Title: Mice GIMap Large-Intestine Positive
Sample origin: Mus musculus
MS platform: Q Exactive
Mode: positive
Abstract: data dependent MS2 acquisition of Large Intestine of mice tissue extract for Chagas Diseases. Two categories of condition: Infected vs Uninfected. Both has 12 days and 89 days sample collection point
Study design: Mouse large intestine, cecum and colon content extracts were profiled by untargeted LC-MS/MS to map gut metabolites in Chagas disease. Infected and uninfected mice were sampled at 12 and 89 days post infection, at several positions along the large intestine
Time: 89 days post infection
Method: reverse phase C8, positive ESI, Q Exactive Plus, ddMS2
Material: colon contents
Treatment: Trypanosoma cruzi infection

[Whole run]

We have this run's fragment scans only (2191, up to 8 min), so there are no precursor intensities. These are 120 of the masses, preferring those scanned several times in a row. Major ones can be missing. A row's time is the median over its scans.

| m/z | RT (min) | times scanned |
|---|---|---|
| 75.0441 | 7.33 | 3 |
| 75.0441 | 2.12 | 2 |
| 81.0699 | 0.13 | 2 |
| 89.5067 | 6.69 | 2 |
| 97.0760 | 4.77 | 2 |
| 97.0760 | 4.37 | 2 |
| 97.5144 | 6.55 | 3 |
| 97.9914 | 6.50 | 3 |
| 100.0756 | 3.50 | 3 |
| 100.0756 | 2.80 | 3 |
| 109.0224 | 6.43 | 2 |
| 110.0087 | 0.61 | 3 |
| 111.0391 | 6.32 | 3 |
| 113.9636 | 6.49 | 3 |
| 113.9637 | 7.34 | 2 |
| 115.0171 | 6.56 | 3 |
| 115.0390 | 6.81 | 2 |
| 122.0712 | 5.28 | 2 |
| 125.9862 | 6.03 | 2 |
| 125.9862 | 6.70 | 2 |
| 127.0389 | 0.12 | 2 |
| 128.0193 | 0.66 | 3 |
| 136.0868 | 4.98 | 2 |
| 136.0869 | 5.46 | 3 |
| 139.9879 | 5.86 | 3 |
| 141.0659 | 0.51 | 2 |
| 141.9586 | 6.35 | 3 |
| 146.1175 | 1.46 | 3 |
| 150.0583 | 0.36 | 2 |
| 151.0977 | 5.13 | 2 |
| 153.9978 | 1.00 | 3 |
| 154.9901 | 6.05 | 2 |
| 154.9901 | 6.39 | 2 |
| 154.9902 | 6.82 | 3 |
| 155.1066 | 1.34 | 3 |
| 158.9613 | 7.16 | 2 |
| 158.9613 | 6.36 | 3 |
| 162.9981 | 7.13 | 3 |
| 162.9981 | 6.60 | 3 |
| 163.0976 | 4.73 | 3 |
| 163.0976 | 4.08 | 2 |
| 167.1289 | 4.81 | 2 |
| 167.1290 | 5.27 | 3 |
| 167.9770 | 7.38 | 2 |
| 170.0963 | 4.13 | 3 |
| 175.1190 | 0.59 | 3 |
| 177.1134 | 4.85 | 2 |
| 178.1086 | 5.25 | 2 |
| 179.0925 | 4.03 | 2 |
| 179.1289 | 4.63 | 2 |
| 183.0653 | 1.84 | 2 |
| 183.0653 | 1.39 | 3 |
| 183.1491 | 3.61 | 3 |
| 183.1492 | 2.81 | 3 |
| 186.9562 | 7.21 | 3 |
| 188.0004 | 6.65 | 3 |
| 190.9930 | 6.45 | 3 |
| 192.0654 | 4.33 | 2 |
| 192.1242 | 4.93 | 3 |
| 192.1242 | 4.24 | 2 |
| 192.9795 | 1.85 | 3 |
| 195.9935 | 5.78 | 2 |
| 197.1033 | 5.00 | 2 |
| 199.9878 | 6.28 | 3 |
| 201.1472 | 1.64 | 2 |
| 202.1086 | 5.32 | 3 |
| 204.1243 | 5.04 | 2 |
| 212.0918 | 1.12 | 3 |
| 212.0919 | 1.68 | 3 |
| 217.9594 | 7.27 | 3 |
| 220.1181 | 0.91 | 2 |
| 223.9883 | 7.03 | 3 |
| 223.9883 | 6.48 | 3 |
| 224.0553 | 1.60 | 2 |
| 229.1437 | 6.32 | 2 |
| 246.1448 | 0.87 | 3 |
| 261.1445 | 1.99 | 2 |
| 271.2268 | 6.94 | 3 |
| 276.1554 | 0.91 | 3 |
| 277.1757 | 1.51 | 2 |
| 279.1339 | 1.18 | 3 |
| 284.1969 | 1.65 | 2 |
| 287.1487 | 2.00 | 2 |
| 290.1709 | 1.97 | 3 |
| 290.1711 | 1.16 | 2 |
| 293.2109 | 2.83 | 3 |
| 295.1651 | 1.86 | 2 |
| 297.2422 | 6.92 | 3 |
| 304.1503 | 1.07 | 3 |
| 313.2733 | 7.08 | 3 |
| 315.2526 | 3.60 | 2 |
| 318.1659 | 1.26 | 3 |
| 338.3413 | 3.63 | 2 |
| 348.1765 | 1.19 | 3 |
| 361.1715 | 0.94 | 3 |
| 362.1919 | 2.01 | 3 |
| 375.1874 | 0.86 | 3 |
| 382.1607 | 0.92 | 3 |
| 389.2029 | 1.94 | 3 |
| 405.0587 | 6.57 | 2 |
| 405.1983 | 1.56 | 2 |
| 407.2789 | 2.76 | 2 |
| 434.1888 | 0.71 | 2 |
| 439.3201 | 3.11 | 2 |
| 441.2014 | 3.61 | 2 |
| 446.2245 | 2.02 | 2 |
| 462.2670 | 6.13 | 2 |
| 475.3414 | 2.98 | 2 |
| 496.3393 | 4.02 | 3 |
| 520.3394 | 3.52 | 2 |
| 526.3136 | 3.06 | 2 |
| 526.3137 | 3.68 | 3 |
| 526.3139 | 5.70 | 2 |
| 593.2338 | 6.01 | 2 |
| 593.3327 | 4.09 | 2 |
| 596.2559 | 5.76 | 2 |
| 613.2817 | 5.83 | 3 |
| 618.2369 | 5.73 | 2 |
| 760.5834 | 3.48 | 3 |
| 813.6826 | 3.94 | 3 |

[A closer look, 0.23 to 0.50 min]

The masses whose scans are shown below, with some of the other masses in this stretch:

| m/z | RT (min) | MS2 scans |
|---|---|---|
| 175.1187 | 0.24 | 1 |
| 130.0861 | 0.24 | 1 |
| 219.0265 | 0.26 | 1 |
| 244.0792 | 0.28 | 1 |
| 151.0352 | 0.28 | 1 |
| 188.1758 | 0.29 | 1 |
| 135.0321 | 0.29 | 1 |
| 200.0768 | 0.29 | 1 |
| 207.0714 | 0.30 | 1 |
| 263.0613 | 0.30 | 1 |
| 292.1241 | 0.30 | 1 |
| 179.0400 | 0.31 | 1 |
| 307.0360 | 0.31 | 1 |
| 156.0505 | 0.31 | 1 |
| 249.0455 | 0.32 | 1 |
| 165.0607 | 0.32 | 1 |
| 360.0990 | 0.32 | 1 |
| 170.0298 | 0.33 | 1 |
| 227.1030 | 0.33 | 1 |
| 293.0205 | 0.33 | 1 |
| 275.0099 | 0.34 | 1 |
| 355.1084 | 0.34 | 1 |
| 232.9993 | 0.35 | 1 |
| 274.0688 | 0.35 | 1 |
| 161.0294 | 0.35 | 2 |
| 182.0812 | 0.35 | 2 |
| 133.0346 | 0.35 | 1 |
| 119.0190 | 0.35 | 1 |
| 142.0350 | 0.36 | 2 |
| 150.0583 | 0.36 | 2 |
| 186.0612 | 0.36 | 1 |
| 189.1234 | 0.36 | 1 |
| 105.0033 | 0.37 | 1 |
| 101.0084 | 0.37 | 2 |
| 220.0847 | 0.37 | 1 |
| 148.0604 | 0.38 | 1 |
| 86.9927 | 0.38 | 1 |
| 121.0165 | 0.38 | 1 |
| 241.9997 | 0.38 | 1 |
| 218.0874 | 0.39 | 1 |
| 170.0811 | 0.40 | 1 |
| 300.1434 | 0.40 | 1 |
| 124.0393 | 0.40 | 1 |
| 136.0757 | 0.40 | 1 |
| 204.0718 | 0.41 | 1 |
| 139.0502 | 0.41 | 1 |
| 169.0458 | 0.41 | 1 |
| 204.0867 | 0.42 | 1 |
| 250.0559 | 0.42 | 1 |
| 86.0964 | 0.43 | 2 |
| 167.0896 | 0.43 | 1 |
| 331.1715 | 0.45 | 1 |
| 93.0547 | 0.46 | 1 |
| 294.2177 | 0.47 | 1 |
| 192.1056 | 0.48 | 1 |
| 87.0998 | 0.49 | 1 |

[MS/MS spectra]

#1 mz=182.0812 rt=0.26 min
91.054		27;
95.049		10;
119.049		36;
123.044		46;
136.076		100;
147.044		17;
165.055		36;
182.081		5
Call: Composition C9H12NO3+; not identified further.
Fragment ions:
- m/z 182.081 precursor
- m/z 165.055 C9H9O3+ (loss of NH3)
- m/z 147.044 C9H7O2+ (loss of H2O + NH3)
- m/z 136.076 C8H10NO+ (loss of CH2O2)
- m/z 123.044 C7H7O2+ (loss of C2H5NO)
- m/z 119.049 C8H7O+ (loss of CH5NO2)
- m/z 95.049 C6H7O+ (loss of C3H5NO2)
- m/z 91.054 C7H7+ (loss of C2H5NO3)

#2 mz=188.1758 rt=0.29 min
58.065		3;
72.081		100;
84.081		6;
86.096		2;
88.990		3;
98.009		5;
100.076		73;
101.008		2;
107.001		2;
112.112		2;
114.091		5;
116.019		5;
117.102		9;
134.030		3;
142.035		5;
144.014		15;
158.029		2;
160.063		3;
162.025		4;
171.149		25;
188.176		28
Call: C9H21N3O, [M+H]+: N1-Acetylspermidine or an isomer (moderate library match). C(CCNCCCCN)NC(C)=O.
Fragment ions:
- m/z 188.176 precursor
- m/z 171.149 C9H19N2O+ (loss of NH3)
- m/z 117.102 C5H13N2O+ (loss of C4H9N)
- m/z 114.091 C6H12NO+ (loss of C3H10N2)
- m/z 112.112 C7H14N+ (loss of C2H8N2O)
- m/z 100.076 C5H10NO+ (loss of C4H12N2)
- m/z 86.096 C5H12N+
- m/z 84.081 C5H10N+
- m/z 72.081 C4H10N+
- m/z 58.065 C3H8N+

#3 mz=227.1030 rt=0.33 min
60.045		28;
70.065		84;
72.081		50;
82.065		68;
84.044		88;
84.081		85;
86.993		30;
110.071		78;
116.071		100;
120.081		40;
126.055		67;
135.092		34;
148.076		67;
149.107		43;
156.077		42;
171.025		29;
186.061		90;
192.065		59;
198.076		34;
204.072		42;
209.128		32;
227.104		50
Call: Mass differences fit H2O + NH3 to 192.065. Small ions: 156.077 C6H10N3O2+, 149.107 C9H13N2+, 135.092 C8H11N2+, 126.055 C6H8NO2+, 120.081 C8H10N+, 116.071 C5H10NO2+, 110.071 C5H8N3+, 84.081 C5H10N+, 84.044 C4H6NO+, 82.065 C5H8N+, 72.081 C4H10N+, 70.065 C4H8N+, 60.045 C2H6NO+. No formula scored well. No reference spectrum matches.

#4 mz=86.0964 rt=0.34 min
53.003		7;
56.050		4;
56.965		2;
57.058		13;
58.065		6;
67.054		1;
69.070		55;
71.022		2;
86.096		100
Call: Composition C5H12N+; not identified further.
Fragment ions:
- m/z 86.096 precursor
- m/z 69.070 C5H9+ (loss of NH3)
- m/z 58.065 C3H8N+ (loss of C2H4)
- m/z 56.050 C3H6N+ (loss of C2H6)

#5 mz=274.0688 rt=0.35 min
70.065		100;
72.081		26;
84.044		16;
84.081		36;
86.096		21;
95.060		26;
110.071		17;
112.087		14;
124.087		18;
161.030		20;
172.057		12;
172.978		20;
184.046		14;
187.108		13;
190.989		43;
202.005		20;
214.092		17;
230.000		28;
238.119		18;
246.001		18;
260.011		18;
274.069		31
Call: Best ion formula, uncertain: C9H17KNO6+. Another ion of the same compound would help confirm this.

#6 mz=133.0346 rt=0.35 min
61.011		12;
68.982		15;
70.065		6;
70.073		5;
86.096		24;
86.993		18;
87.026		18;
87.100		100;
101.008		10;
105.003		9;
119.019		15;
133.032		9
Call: Mass differences fit CH4O to 101.008, C2H6O to 86.993. No formula scored well. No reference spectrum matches.

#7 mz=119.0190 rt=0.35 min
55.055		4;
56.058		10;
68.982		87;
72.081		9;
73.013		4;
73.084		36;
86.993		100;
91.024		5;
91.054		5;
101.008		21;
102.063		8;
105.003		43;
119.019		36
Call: Probably not a sample metabolite as such: magnesium adduct ion, MgC2H7O4+.

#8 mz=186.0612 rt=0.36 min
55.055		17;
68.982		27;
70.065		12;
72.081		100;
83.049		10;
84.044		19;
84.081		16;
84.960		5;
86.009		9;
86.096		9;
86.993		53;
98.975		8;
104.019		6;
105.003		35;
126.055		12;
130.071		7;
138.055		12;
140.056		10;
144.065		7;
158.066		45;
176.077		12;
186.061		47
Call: Mass differences fit CO to 158.066, CH2O2 to 140.056. No formula scored well. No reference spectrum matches.

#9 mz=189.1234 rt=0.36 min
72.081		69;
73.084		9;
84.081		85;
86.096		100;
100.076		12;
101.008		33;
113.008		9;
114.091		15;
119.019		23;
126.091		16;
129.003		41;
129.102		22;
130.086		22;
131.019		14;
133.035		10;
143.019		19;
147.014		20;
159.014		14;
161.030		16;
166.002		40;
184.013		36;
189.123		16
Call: C8H17N2O3+; most likely C8H16N2O3 as [M+H]+. No structure assigned. Class: Carboxylic acids and derivatives.
Fragment ions:
- m/z 189.123 precursor
- m/z 130.086 C6H12NO2+ (loss of C2H5NO)
- m/z 129.102 C6H13N2O+ (loss of C2H4O2)
- m/z 126.091 C7H12NO+ (loss of CH5NO2)
- m/z 114.091 C6H12NO+ (loss of C2H5NO2)
- m/z 100.076 C5H10NO+ (loss of C3H7NO2)
- m/z 86.096 C5H12N+
- m/z 84.081 C5H10N+
- m/z 72.081 C4H10N+
Structure candidates for C8H16N2O3 [M+H]+, most likely first:
- 0.11 N-alpha-acetyllysine, CC(=O)NC(CCCCN)C(=O)O
- 0.07 Ala-Val, CC(N)C(=O)NC(C(=O)O)C(C)C
- 0.82 none of these

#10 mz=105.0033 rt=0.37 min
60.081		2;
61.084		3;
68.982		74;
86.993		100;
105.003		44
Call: Probably not a sample metabolite as such: magnesium adduct ion, MgCH5O4+. A better scan would help confirm this.

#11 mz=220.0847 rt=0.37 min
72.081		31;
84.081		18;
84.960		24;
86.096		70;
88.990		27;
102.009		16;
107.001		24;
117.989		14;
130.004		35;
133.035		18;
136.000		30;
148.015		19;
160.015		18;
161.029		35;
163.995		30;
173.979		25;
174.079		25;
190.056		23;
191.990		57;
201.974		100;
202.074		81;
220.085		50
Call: Mass differences fit H2O to 202.074, CH2O2 to 174.079. Small ions: 86.096 C5H12N+, 84.081 C5H10N+, 72.081 C4H10N+. No formula scored well. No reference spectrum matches.

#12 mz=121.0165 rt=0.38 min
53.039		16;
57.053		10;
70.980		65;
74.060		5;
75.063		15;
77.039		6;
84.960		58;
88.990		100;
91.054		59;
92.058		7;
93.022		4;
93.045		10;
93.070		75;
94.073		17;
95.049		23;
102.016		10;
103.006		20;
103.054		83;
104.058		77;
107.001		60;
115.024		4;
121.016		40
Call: Mass differences fit H2O to 103.006, CH4O to 88.990. No formula scored well. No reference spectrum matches.

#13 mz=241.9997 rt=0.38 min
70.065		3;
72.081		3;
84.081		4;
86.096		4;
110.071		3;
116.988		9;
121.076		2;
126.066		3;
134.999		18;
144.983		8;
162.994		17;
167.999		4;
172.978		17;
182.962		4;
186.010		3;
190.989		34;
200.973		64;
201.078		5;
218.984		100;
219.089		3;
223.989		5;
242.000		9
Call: Probably not a sample metabolite as such: calcium adduct ion, CaC10H6N2O3+.

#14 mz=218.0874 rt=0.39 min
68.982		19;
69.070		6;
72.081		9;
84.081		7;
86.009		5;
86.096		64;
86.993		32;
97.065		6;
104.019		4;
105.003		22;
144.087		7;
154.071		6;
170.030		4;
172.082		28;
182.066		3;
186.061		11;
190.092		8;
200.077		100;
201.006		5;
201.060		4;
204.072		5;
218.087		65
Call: Mass differences fit H2O to 200.077, CH4O to 186.061, CH2O2 to 172.082. No formula scored well. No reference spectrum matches.

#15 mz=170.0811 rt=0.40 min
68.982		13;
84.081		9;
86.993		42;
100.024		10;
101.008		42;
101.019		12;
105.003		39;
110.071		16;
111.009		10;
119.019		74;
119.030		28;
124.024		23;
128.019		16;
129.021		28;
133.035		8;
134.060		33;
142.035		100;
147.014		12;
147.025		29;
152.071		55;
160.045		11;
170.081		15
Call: C8H12NO3+; most likely C8H11NO3 as [M+H]+. No structure assigned. Much of the strong signal is not assigned to this ion.

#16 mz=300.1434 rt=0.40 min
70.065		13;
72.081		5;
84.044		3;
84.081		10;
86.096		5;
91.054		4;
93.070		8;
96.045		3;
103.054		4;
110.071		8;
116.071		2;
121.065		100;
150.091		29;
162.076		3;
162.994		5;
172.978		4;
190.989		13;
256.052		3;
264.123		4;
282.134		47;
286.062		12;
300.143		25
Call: C14H22NO6+; most likely C14H21NO6 as [M+H]+. No structure assigned.
Fragment ions:
- m/z 300.143 precursor
- m/z 282.134 C14H20NO5+ (loss of H2O)
- m/z 150.091 C9H12NO+
- m/z 121.065 C8H9O+
- m/z 93.070 C7H9+
- m/z 86.096 C5H12N+
- m/z 84.081 C5H10N+
- m/z 72.081 C4H10N+
- m/z 70.065 C4H8N+
Structure candidates for C14H21NO6 [M+H]+, most likely first:
- 0.07 OCC1OC(O)(CNCCc2ccc(O)cc2)C(O)C1O (in silico)
- 0.07 O=C(CNCCc1ccc(O)cc1)C(O)C(O)C(O)CO (in silico)
- 0.86 none of these

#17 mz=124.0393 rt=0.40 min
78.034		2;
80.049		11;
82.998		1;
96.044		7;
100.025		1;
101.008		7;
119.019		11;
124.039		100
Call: Tentatively nicotinic acid, O=C(O)c1cccnc1 (C6H5NO2, [M+H]+).
Fragment ions:
- m/z 124.039 precursor
- m/z 96.044 C5H6NO+ (loss of CO)
- m/z 80.049 C5H6N+ (loss of CO2)
- m/z 78.034 C5H4N+ (loss of CH2O2)
Structure candidates for C6H5NO2 [M+H]+, most likely first:
- 0.64 nicotinic acid, O=C(O)c1cccnc1
- 0.04 1,4-dihydrofuro[3,4-b]pyrrol-6-one, O=C1OCc2cc[nH]c21
- 0.32 none of these

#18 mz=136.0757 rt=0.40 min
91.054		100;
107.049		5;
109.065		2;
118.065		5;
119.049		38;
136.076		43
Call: Composition C8H10NO+; not identified further. May be an in-source fragment.
Fragment ions:
- m/z 136.076 precursor
- m/z 119.049 C8H7O+ (loss of NH3)
- m/z 118.065 C8H8N+ (loss of H2O)
- m/z 107.049 C7H7O+ (loss of CH3N)
- m/z 91.054 C7H7+ (loss of CH3NO)

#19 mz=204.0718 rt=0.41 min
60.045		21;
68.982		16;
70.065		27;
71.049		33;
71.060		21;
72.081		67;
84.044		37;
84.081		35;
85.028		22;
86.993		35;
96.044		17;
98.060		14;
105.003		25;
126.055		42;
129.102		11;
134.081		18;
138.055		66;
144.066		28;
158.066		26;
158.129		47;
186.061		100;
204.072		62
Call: Mass differences fit H2O to 186.061, CH2O2 to 158.066. Small ions: 134.081 C5H12NO3+. No formula scored well. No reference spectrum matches.

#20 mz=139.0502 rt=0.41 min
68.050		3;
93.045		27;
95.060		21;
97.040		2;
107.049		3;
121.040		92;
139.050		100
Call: [M+H]+, C6H6N2O2, O=C(O)C=Cc1cnc[nH]1, Urocanic acid [level 2].
Fragment ions:
- m/z 139.050 precursor
- m/z 121.040 C6H5N2O+ (loss of H2O)
- m/z 97.040 C4H5N2O+ (loss of C2H2O)
- m/z 95.060 C5H7N2+ (loss of CO2)
- m/z 93.045 C5H5N2+ (loss of CH2O2)
- m/z 68.050 C4H6N+ (loss of C2HNO2)

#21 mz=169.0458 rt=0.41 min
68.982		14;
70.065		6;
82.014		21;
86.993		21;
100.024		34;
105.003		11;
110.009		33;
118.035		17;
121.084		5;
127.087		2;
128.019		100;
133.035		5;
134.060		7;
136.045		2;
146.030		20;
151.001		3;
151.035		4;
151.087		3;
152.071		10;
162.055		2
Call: Probably not a sample metabolite as such: magnesium adduct ion, MgC5H9N2O3+. A better scan would help confirm this.

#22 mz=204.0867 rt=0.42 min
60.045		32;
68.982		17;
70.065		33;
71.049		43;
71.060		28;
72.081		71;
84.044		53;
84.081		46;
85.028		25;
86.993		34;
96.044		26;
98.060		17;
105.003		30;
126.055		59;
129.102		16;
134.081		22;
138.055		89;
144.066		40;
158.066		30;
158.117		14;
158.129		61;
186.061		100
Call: Composition C8H14NO5+; not identified further.
Fragment ions:
- m/z 144.066 C6H10NO3+ (loss of C2H4O2)
- m/z 138.055 C7H8NO2+
- m/z 134.081 C5H12NO3+ (loss of C3H2O2)
- m/z 126.055 C6H8NO2+ (loss of C2H6O3)
- m/z 98.060 C5H8NO+
- m/z 96.044 C5H6NO+
- m/z 85.028 C4H5O2+
- m/z 84.081 C5H10N+
- m/z 84.044 C4H6NO+
- m/z 72.081 C4H10N+
- m/z 71.049 C4H7O+
- m/z 70.065 C4H8N+
- m/z 60.045 C2H6NO+
Structure candidates, most likely first:
- 0.11 N-acetylglucosamine, CC(=O)NC1C(O)OC(CO)C(O)C1O as [M+H-H2O]+
- 0.09 N-Acetyl-D-Mannosamine, CC(=O)NC(C=O)C(O)C(O)C(O)CO as [M+H-H2O]+
- 0.06 CC1=NC2C(O1)OC(CO)C(O)C2O as [M+H]+
- 0.03 N-Acetyl-glucopyranosylamine, CC(=O)NC1OC(CO)C(O)C(O)C1O as [M+H-H2O]+
- 0.71 none of these

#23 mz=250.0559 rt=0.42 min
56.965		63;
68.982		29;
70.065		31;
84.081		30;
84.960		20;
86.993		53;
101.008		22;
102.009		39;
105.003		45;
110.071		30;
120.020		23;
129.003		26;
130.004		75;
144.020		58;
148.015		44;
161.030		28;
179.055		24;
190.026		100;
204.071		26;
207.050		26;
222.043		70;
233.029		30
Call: Mass differences fit NH3 to 233.029, HNCO to 207.050. No formula scored well. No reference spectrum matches.

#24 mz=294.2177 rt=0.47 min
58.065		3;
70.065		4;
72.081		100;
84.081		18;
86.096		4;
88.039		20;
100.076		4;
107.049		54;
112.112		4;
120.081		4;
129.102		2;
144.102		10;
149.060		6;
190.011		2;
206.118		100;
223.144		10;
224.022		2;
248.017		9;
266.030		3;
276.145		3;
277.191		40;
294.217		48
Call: Composition C16H28N3O2+; not identified further.
Fragment ions:
- m/z 294.217 precursor
- m/z 277.191 C16H25N2O2+ (loss of NH3)
- m/z 223.144 C12H19N2O2+ (loss of C4H9N)
- m/z 206.118 C12H16NO2+ (loss of C4H12N2)
- m/z 149.060 C9H9O2+
- m/z 144.102 C7H14NO2+
- m/z 120.081 C8H10N+
- m/z 107.049 C7H7O+
- m/z 100.076 C5H10NO+
- m/z 88.039 C3H6NO2+
- m/z 86.096 C5H12N+
- m/z 84.081 C5H10N+
- m/z 72.081 C4H10N+
- m/z 70.065 C4H8N+

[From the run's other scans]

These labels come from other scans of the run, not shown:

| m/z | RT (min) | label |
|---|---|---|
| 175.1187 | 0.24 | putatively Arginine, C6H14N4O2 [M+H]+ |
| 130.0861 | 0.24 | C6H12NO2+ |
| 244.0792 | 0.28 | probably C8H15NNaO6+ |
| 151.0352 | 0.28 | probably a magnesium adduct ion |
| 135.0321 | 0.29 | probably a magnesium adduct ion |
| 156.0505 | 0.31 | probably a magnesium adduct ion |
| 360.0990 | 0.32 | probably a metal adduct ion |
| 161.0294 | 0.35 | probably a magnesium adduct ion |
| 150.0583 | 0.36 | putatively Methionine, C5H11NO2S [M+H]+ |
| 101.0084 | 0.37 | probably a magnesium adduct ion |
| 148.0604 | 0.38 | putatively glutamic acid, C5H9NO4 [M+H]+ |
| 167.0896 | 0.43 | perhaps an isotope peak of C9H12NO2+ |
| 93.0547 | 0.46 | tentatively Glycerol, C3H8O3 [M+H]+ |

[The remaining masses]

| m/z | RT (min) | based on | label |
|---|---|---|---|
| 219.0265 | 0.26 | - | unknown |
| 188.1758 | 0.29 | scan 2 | tentatively N1-Acetylspermidine or an isomer, C9H21N3O [M+H]+ |
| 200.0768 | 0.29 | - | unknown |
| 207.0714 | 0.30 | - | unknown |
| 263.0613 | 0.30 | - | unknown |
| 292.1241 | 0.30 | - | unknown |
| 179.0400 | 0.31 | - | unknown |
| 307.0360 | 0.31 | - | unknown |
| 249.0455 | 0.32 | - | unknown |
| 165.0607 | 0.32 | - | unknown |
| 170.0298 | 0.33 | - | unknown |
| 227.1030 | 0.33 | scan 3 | unknown |
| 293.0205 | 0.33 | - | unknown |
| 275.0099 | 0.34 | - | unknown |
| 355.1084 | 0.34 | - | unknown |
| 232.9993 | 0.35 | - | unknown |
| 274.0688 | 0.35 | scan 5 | tentatively C9H17KNO6+ |
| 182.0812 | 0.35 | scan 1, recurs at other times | C9H12NO3+ (perhaps background, or a peak's tail) |
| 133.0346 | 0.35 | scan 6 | unknown |
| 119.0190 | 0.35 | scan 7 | probably a magnesium adduct ion |
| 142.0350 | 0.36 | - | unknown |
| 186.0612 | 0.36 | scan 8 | unknown |
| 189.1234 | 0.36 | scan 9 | probably C8H16N2O3 [M+H]+ |
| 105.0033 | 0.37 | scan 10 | probably a magnesium adduct ion |
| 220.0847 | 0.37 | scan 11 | unknown |
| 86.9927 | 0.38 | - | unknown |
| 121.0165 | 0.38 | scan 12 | unknown |
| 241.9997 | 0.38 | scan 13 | probably a calcium adduct ion |
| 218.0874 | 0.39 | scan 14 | unknown |
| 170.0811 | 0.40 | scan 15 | probably C8H11NO3 [M+H]+ (the spectrum may be mixed) |
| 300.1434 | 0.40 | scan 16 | probably C14H21NO6 [M+H]+ |
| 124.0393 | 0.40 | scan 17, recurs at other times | tentatively nicotinic acid, C6H5NO2 [M+H]+ (perhaps background, or a peak's tail) |
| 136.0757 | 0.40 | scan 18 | C8H10NO+ |
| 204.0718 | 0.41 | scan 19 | unknown |
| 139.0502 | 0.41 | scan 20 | putatively Urocanic acid, C6H6N2O2 [M+H]+ |
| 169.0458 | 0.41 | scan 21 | probably a magnesium adduct ion |
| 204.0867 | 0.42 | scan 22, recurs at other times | C8H14NO5+ (perhaps background, or a peak's tail) |
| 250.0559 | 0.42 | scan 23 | unknown |
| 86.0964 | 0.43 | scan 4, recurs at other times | C5H12N+ (perhaps background, or a peak's tail) |
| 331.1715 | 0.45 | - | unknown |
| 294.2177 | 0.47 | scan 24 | C16H28N3O2+ |
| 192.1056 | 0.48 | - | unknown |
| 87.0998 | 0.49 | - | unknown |